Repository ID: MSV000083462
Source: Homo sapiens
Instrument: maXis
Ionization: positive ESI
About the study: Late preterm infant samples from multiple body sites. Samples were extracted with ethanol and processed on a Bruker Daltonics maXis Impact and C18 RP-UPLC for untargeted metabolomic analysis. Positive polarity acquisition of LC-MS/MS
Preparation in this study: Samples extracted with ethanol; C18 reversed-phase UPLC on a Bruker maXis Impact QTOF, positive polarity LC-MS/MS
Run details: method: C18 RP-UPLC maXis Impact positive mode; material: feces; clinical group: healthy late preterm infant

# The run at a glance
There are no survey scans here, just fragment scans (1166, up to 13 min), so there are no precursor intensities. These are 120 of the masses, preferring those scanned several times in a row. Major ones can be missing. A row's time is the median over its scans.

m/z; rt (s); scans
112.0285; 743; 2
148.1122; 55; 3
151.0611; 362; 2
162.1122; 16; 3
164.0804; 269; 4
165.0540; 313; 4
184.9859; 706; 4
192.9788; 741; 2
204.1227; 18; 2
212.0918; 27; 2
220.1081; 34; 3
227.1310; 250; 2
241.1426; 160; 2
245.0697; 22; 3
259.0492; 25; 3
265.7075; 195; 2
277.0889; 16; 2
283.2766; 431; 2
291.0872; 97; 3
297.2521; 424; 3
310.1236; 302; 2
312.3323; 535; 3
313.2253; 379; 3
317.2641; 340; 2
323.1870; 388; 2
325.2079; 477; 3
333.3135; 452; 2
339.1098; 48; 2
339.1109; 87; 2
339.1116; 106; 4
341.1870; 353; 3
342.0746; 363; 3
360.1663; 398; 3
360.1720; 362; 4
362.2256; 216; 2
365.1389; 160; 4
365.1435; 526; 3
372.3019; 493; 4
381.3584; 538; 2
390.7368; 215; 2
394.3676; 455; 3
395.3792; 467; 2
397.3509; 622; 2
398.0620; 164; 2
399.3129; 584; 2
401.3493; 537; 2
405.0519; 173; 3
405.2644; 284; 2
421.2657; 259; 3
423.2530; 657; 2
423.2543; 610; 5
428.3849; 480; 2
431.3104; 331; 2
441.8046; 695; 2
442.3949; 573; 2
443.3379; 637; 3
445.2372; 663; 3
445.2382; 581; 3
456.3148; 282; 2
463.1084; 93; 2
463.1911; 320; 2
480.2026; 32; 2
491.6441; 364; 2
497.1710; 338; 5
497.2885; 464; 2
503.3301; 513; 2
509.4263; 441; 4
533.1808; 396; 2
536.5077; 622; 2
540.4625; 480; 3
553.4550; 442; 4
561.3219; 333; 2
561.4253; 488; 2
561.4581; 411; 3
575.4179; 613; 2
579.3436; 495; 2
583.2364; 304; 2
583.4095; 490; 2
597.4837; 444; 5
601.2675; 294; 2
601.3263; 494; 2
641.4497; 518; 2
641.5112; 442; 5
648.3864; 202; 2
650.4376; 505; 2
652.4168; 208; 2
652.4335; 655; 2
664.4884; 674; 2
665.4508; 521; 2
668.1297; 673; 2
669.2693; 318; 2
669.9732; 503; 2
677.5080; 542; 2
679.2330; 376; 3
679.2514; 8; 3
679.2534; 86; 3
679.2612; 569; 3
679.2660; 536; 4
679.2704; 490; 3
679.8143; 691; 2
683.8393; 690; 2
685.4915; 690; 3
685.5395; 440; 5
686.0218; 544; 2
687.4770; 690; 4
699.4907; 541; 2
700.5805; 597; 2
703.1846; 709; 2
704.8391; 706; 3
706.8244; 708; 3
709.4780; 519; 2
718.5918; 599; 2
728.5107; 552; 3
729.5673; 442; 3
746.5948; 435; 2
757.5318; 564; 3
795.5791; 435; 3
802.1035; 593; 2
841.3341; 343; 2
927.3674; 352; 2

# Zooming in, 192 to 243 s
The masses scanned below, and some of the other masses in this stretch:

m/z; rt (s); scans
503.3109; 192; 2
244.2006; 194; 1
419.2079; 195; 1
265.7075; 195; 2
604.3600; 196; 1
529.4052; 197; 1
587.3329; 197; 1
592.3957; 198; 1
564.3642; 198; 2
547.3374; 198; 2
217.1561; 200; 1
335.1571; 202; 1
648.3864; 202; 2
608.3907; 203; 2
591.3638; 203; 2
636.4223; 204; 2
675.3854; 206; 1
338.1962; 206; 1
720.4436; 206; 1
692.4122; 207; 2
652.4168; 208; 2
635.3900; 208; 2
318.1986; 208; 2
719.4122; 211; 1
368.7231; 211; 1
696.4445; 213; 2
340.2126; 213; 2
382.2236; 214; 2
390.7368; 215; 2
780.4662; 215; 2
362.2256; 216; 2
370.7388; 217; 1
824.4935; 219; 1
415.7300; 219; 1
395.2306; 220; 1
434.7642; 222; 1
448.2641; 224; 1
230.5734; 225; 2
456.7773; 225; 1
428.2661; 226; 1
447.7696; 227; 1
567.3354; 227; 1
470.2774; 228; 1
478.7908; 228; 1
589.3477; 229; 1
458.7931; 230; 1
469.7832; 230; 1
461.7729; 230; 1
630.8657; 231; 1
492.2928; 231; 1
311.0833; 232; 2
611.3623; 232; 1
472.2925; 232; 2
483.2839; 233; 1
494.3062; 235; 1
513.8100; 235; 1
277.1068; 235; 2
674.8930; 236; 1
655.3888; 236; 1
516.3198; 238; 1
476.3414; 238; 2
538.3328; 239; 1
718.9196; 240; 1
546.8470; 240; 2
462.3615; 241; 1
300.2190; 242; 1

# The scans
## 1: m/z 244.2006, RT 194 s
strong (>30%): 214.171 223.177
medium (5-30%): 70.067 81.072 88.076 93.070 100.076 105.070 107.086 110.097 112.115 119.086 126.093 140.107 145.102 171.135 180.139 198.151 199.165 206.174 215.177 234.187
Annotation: By mass alone: 110.097 C7H12N+, 88.076 C4H10NO+. Formula: undetermined. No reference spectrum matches.

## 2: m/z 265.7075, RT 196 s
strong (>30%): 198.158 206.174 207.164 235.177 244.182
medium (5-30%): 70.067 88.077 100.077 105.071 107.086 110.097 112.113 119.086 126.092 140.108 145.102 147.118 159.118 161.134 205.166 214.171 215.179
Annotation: Formula: undetermined. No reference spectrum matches.

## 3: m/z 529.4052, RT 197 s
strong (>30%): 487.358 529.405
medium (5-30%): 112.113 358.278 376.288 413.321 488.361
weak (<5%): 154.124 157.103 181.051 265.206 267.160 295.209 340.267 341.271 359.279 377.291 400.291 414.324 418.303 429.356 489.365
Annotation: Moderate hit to Rocuronium, C=CC[N+]1(C2CC3C4CCC5CC(O)C(N6CCOCC6)CC5(C)C4CCC3(C)C2OC(C)=O)CCCC1; C32H53N2O4 as [M]+. The formula is firmer than the structure.
Assigned peaks: 112.113 C7H14N+; 154.124 C9H16NO+; 157.103 C12H13+; 340.267 C23H34NO+; 358.278 C23H36NO2+; 376.288 C23H38NO3+; 487.358 C29H47N2O4+ loss of C3H6; 529.405 precursor

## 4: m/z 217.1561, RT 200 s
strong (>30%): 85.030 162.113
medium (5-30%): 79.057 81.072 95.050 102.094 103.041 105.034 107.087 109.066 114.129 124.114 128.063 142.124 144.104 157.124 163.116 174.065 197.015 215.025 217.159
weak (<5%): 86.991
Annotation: Tentative composition C10H21N2O3+. A better scan would help confirm this. Estimated probability 0.78.
Assigned peaks: 81.072 C6H9+; 85.030 C4H5O2+; 95.050 C6H7O+; 103.041 C4H7O3+; 105.034 C7H5O+; 107.087 C8H11+; 109.066 C7H9O+; 114.129 C7H16N+; 124.114 C8H14N+ loss of C2H7NO3; 142.124 C8H16NO+ loss of C2H5NO2; 144.104 C7H14NO2+ loss of C3H7NO; 157.124 C9H17O2+ loss of CH4N2O; 162.113 C7H16NO3+ loss of C3H5N

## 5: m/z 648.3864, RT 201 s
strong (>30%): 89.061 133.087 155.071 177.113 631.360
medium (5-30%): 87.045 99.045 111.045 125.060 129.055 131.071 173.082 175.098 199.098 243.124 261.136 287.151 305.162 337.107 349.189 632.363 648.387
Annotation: Ion C28H58NO15+, likely [M+NH4]+ of C28H54O15; structure open. Estimated probability 0.94.
Possible structures for C28H54O15 [M+NH4]+ (probability): OCCOCCOCCOCCOCCOCCOC1COC2C(OCCOCCOCCOCCOCCO)COC12 (in silico), p=0.08; O=C(O)CCCCC(=O)OCCOCCOCCOCCOCCOCCOCCOCCOCCOCCOCCO, p=0.05; something else, p=0.87
Assigned peaks: 87.045 C4H7O2+; 89.061 C4H9O2+; 99.045 C5H7O2+; 111.045 C6H7O2+; 125.060 C7H9O2+; 129.055 C6H9O3+; 131.071 C6H11O3+; 133.087 C6H13O3+; 155.071 C8H11O3+; 173.082 C8H13O4+; 175.098 C8H15O4+; 177.113 C8H17O4+; 199.098 C10H15O4+; 243.124 C12H19O5+; 261.136 C12H21O6+; 287.151 C14H23O6+; 305.162 C14H25O7+; 337.107 C20H17O5+; 349.189 C16H29O8+; 631.360 C28H55O15+ loss of NH3; 648.387 precursor

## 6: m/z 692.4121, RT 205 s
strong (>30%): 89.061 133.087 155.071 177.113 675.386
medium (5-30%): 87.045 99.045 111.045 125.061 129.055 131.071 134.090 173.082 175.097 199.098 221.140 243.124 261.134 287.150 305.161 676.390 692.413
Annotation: Ion C30H62NO16+, likely [M+NH4]+ of C30H58O16; structure open. Estimated probability 0.92.
Possible structures for C30H58O16 [M+NH4]+ (probability): OCCOCCOCCOCCOCCOCCOC1COC2C(OCCOCCOCCOCCOCCOCCO)COC12 (in silico), p=0.08; O=C(O)CCCCC(=O)OCCOCCOCCOCCOCCOCCOCCOCCOCCOCCOCCOCCO, p=0.04; O=C(CCCCC(=O)OCCOCCOCCOCCOCCOCCO)OCCOCCOCCOCCOCCOCCO (in silico), p=0.03; something else, p=0.85
Assigned peaks: 87.045 C4H7O2+; 89.061 C4H9O2+; 99.045 C5H7O2+; 111.045 C6H7O2+; 125.061 C7H9O2+; 129.055 C6H9O3+; 131.071 C6H11O3+; 133.087 C6H13O3+; 155.071 C8H11O3+; 173.082 C8H13O4+; 175.097 C8H15O4+; 177.113 C8H17O4+; 199.098 C10H15O4+; 221.140 C10H21O5+; 243.124 C12H19O5+; 261.134 C12H21O6+; 287.150 C14H23O6+; 305.161 C14H25O7+; 675.386 C30H59O16+ loss of NH3; 692.413 precursor

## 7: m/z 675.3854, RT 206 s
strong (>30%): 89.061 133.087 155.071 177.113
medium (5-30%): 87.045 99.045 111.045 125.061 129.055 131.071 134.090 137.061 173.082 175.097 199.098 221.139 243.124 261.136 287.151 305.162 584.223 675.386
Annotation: Comes out with scan 6, and together they fit one molecule, C30H58O16, as [M+NH4]+ there and [M+H]+ here. So this ion is probably C30H59O16+.
Assigned peaks: 87.045 C4H7O2+; 89.061 C4H9O2+; 99.045 C5H7O2+; 111.045 C6H7O2+; 125.061 C7H9O2+; 129.055 C6H9O3+; 131.071 C6H11O3+; 133.087 C6H13O3+; 137.061 C8H9O2+; 155.071 C8H11O3+; 173.082 C8H13O4+; 175.097 C8H15O4+; 177.113 C8H17O4+; 199.098 C10H15O4+; 221.139 C10H21O5+; 243.124 C12H19O5+; 261.136 C12H21O6+; 287.151 C14H23O6+; 305.162 C14H25O7+; 675.386 precursor

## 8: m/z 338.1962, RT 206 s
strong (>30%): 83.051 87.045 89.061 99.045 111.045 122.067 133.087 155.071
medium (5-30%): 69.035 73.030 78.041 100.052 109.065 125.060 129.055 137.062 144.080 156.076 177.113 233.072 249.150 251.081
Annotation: By mass alone: 89.061 C4H9O2+, 87.045 C4H7O2+, 73.030 C3H5O2+. Ranked ion formulas (unconfirmed): C18H28NO5+ 0.36. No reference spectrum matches.

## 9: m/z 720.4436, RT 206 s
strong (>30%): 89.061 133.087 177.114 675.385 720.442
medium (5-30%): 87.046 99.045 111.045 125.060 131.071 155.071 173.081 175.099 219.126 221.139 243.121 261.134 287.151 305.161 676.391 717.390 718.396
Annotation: Precursor loses C2H7N to 675.385. By mass alone: 89.061 C4H9O2+. Formula: undetermined. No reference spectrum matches.

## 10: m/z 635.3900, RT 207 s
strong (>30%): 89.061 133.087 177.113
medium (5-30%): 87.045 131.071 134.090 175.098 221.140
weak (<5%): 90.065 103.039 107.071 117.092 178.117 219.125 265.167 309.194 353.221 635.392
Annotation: Likely HO-PEG14-OH, OCCOCCOCCOCCOCCOCCOCCOCCOCCOCCOCCOCCOCCOCCO (C28H58O15, [M+H]+). Estimated probability 0.81.
Possible structures for C28H58O15 [M+H]+ (probability): HO-PEG14-OH, OCCOCCOCCOCCOCCOCCOCCOCCOCCOCCOCCOCCOCCOCCO, p=0.81; something else, p=0.19
Assigned peaks: 87.045 C4H7O2+; 89.061 C4H9O2+ from *CCOCCO; 131.071 C6H11O3+; 133.087 C6H13O3+ from *CCOCCOCCO; 175.098 C8H15O4+; 177.113 C8H17O4+ from *CCOCCOCCOCCO; 221.140 C10H21O5+ from *CCOCCOCCOCCOCCO; 635.392 precursor

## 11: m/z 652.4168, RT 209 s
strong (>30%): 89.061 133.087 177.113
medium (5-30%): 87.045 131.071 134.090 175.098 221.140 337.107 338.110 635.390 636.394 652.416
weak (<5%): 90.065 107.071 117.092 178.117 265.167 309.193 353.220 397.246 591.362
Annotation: Appears at about the same time as scan 10, and together they fit one molecule, C28H58O15, as [M+H]+ there and [M+NH4]+ here. Level 3: C28H58O15 | [M+NH4]+ | HO-PEG14-OH or isomer | O(CCOCCOCCOCCOCCO)CCOCCOCCOCCOCCOCCOCCOCCOCCO.
Assigned peaks: 87.045 C4H7O2+; 89.061 C4H9O2+; 117.092 C6H13O2+; 131.071 C6H11O3+; 133.087 C6H13O3+; 175.098 C8H15O4+; 177.113 C8H17O4+; 221.140 C10H21O5+; 265.167 C12H25O6+; 309.193 C14H29O7+; 353.220 C16H33O8+; 635.390 C28H59O15+ loss of NH3; 652.416 precursor

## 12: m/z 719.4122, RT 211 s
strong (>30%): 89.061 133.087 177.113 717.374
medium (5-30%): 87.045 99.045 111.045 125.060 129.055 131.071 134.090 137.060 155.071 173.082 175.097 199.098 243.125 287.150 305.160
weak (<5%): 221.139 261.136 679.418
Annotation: By mass alone: 89.061 C4H9O2+, 87.045 C4H7O2+. Formula: undetermined. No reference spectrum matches.

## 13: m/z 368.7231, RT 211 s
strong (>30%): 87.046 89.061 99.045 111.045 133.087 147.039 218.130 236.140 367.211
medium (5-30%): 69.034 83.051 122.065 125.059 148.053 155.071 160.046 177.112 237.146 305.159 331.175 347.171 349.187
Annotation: By mass alone: 89.061 C4H9O2+, 87.046 C4H7O2+, 83.051 C5H7O+. Formula: undetermined. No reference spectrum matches.

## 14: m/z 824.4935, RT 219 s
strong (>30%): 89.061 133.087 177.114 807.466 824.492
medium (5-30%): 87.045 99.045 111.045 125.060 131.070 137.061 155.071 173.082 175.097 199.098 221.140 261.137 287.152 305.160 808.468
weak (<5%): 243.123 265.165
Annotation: Precursor loses NH3 to 807.466. By mass alone: 89.061 C4H9O2+, 87.045 C4H7O2+. Formula: undetermined. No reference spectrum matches.

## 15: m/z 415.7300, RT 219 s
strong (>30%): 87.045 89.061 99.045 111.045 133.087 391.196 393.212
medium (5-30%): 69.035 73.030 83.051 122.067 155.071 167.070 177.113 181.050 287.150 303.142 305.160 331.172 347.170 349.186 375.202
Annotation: By mass alone: 89.061 C4H9O2+, 87.045 C4H7O2+, 73.030 C3H5O2+. Formula: undetermined. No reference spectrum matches.

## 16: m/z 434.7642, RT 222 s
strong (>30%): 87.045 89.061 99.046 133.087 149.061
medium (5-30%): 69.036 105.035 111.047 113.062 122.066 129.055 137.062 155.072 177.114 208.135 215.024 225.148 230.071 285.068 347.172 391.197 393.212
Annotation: By mass alone: 113.062 C6H9O2+, 89.061 C4H9O2+, 87.045 C4H7O2+, 69.036 C4H5O+. Formula: undetermined. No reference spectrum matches.

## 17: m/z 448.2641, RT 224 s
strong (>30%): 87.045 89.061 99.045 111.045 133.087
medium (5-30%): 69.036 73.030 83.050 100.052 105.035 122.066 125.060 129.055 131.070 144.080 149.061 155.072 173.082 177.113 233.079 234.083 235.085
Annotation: By mass alone: 89.061 C4H9O2+, 87.045 C4H7O2+, 73.030 C3H5O2+. Formula: undetermined. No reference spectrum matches.

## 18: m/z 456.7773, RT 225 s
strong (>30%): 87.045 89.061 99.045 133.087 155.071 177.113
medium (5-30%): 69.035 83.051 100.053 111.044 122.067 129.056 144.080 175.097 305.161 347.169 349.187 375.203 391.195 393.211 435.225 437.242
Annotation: By mass alone: 89.061 C4H9O2+, 87.045 C4H7O2+. Formula: undetermined. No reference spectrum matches.

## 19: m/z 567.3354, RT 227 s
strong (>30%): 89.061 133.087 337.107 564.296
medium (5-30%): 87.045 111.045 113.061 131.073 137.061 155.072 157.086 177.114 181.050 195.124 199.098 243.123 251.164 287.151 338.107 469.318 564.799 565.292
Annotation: By mass alone: 89.061 C4H9O2+, 87.045 C4H7O2+. Ranked ion formulas (unconfirmed): C34H47O7+ 0.19. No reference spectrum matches.

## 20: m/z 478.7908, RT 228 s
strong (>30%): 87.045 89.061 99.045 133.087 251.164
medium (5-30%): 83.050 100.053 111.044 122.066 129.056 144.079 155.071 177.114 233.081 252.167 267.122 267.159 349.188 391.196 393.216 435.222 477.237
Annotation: By mass alone: 89.061 C4H9O2+, 87.045 C4H7O2+. Formula: undetermined. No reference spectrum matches.

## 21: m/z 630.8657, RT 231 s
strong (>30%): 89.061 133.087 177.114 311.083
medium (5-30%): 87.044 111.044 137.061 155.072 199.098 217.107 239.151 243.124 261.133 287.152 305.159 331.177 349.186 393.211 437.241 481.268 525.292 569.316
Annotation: By mass alone: 89.061 C4H9O2+, 87.044 C4H7O2+. Formula: undetermined. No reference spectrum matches.

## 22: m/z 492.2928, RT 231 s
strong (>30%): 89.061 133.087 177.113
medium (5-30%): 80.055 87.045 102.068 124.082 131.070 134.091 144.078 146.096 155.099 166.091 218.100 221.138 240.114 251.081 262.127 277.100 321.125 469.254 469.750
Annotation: By mass alone: 89.061 C4H9O2+, 87.045 C4H7O2+. Formula: undetermined. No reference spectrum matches.

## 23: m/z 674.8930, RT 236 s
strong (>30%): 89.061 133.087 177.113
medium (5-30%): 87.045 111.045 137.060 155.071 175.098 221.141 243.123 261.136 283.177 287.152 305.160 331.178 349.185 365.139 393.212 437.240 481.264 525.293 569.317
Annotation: By mass alone: 89.061 C4H9O2+, 87.045 C4H7O2+. Formula: undetermined. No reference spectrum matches.

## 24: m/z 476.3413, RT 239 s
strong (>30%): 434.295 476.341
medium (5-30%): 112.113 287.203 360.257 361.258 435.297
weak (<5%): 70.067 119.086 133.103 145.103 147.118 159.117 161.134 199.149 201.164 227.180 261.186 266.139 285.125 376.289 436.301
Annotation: Precursor loses C3H6 to 434.295. Ranked ion formulas (unconfirmed): C28H46NO5+ 0.50. If C28H46NO5+: fragment formulas: 434.295 C25H40NO5+, 376.289 C23H38NO3+, 360.257 C22H34NO3+, 287.203 C19H27O2+, 261.186 C17H25O2+, 227.180 C17H23+, 201.164 C15H21+, 199.149 C15H19+, 161.134 C12H17+, 159.117 C12H15+, 147.118 C11H15+, 112.113 C7H14N+, 70.067 C4H8N+. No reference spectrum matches.

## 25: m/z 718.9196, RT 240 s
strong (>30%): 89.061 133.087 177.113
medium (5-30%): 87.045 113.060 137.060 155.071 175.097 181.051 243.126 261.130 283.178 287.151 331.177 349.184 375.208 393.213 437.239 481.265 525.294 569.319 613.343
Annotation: By mass alone: 89.061 C4H9O2+, 87.045 C4H7O2+. Formula: undetermined. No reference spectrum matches.

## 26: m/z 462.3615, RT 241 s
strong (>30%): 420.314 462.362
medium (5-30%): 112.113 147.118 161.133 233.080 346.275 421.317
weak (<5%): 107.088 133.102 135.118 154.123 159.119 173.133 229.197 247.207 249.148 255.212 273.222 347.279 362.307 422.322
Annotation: Tentative composition C28H48NO4+. Estimated probability 0.56.
Possible structures for C28H47NO4 [M+H]+ (probability): CON(C(=O)CCC(C)C1CCC2C3CC=C4CC(O)CCC4(C)C3CCC12C)C(C)CO, p=0.15; CON(CC(C)O)C(=O)CCC(C)C1CCC2C3CC=C4CC(O)CCC4(C)C3CCC12C, p=0.04; something else, p=0.81
Assigned peaks: 112.113 C7H14N+; 133.102 C10H13+; 135.118 C10H15+; 147.118 C11H15+; 159.119 C12H15+; 161.133 C12H17+; 229.197 C17H25+; 233.080 C13H13O4+; 249.148 C15H21O3+; 273.222 C19H29O+; 346.275 C22H36NO2+; 362.307 C23H40NO2+; 420.314 C25H42NO4+ loss of C3H6; 462.362 precursor

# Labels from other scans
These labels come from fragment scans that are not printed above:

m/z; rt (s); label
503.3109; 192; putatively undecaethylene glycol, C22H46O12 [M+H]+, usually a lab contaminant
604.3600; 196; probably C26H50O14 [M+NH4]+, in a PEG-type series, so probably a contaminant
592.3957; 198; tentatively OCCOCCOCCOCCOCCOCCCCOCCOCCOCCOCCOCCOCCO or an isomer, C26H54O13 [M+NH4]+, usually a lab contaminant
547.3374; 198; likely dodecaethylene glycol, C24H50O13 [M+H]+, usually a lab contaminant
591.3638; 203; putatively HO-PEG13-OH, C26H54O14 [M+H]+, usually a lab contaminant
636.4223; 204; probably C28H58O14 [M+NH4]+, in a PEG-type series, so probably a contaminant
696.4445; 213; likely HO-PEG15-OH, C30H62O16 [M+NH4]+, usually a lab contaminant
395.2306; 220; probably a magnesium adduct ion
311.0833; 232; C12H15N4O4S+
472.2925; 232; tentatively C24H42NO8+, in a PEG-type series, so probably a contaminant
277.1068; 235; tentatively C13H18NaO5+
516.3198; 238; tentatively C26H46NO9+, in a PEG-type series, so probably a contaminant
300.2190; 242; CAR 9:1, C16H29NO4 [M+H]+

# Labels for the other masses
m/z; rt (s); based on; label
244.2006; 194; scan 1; unknown
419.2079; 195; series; probably an ethoxylated polymer, one of a series with steps of C2H4O
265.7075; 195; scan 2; unknown
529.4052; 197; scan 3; tentatively Rocuronium or an isomer, C32H53N2O4 [M]+
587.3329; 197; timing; probably [M+H]+ of the molecule that gives 604.3600 (C26H50O14), in a PEG-type series, so probably a contaminant
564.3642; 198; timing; probably [M+NH4]+ of the molecule that gives 547.3374 (likely dodecaethylene glycol), usually a lab contaminant
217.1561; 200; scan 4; tentatively C10H21N2O3+
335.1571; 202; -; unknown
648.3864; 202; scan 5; probably C28H54O15 [M+NH4]+, in a PEG-type series, so probably a contaminant
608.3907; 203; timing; probably [M+NH4]+ of the molecule that gives 591.3638 (putatively HO-PEG13-OH), usually a lab contaminant
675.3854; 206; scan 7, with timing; probably [M+H]+ of the molecule that gives 692.4122 (C30H58O16), in a PEG-type series, so probably a contaminant
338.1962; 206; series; probably an ethoxylated polymer, one of a series with steps of C2H4O
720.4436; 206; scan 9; unknown
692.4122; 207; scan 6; probably C30H58O16 [M+NH4]+, in a PEG-type series, so probably a contaminant
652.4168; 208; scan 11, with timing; probably [M+NH4]+ of the molecule that gives 635.3900 (likely HO-PEG14-OH), usually a lab contaminant
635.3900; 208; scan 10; likely HO-PEG14-OH, C28H58O15 [M+H]+, usually a lab contaminant
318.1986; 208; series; probably an ethoxylated polymer, one of a series with steps of C2H4O
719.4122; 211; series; probably an ethoxylated polymer, one of a series with steps of C2H4O
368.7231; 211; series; probably an ethoxylated polymer, one of a series with steps of C2H4O
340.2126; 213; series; probably an ethoxylated polymer, one of a series with steps of C2H4O
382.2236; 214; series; probably an ethoxylated polymer, one of a series with steps of C2H4O
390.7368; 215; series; probably an ethoxylated polymer, one of a series with steps of C2H4O
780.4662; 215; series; probably an ethoxylated polymer, one of a series with steps of C2H4O
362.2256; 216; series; probably an ethoxylated polymer, one of a series with steps of C2H4O
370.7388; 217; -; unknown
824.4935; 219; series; probably an ethoxylated polymer, one of a series with steps of C2H4O
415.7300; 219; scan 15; unknown
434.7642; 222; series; probably an ethoxylated polymer, one of a series with steps of C2H4O
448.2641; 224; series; probably an ethoxylated polymer, one of a series with steps of C2H4O
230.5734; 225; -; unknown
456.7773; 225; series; probably an ethoxylated polymer, one of a series with steps of C2H4O
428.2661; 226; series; probably an ethoxylated polymer, one of a series with steps of C2H4O
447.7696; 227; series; probably an ethoxylated polymer, one of a series with steps of C2H4O
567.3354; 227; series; probably an ethoxylated polymer, one of a series with steps of C2H4O
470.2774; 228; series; probably an ethoxylated polymer, one of a series with steps of C2H4O
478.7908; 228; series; probably an ethoxylated polymer, one of a series with steps of C2H4O
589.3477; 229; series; probably an ethoxylated polymer, one of a series with steps of C2H4O
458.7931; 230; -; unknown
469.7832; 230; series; probably an ethoxylated polymer, one of a series with steps of C2H4O
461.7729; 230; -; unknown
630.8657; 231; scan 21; unknown
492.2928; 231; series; probably an ethoxylated polymer, one of a series with steps of C2H4O
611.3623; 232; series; probably an ethoxylated polymer, one of a series with steps of C2H4O
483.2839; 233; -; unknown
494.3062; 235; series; probably an ethoxylated polymer, one of a series with steps of C2H4O
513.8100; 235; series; probably an ethoxylated polymer, one of a series with steps of C2H4O
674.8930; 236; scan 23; unknown
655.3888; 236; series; probably an ethoxylated polymer, one of a series with steps of C2H4O
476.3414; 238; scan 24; unknown
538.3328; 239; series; probably an ethoxylated polymer, one of a series with steps of C2H4O
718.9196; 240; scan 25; unknown
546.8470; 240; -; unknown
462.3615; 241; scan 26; tentatively C28H48NO4+

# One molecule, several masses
- At 196 s, 2 masses probably come from one molecule, C26H50O14, in a PEG-type series, so probably a contaminant: 604.3600 [M+NH4]+ and 587.3329 [M+H]+.
- At 198 s, 2 masses probably come from one molecule, likely dodecaethylene glycol (C24H50O13), usually a lab contaminant: 547.3374 [M+H]+ and 564.3642 [M+NH4]+.
- At 203 s, 2 masses probably come from one molecule, putatively HO-PEG13-OH (C26H54O14), usually a lab contaminant: 591.3638 [M+H]+ and 608.3907 [M+NH4]+.
- At 207 s, 2 masses probably come from one molecule, C30H58O16, in a PEG-type series, so probably a contaminant: 692.4122 [M+NH4]+ and 675.3854 [M+H]+.
- At 208 s, 2 masses probably come from one molecule, likely HO-PEG14-OH (C28H58O15), usually a lab contaminant: 635.3900 [M+H]+ and 652.4168 [M+NH4]+.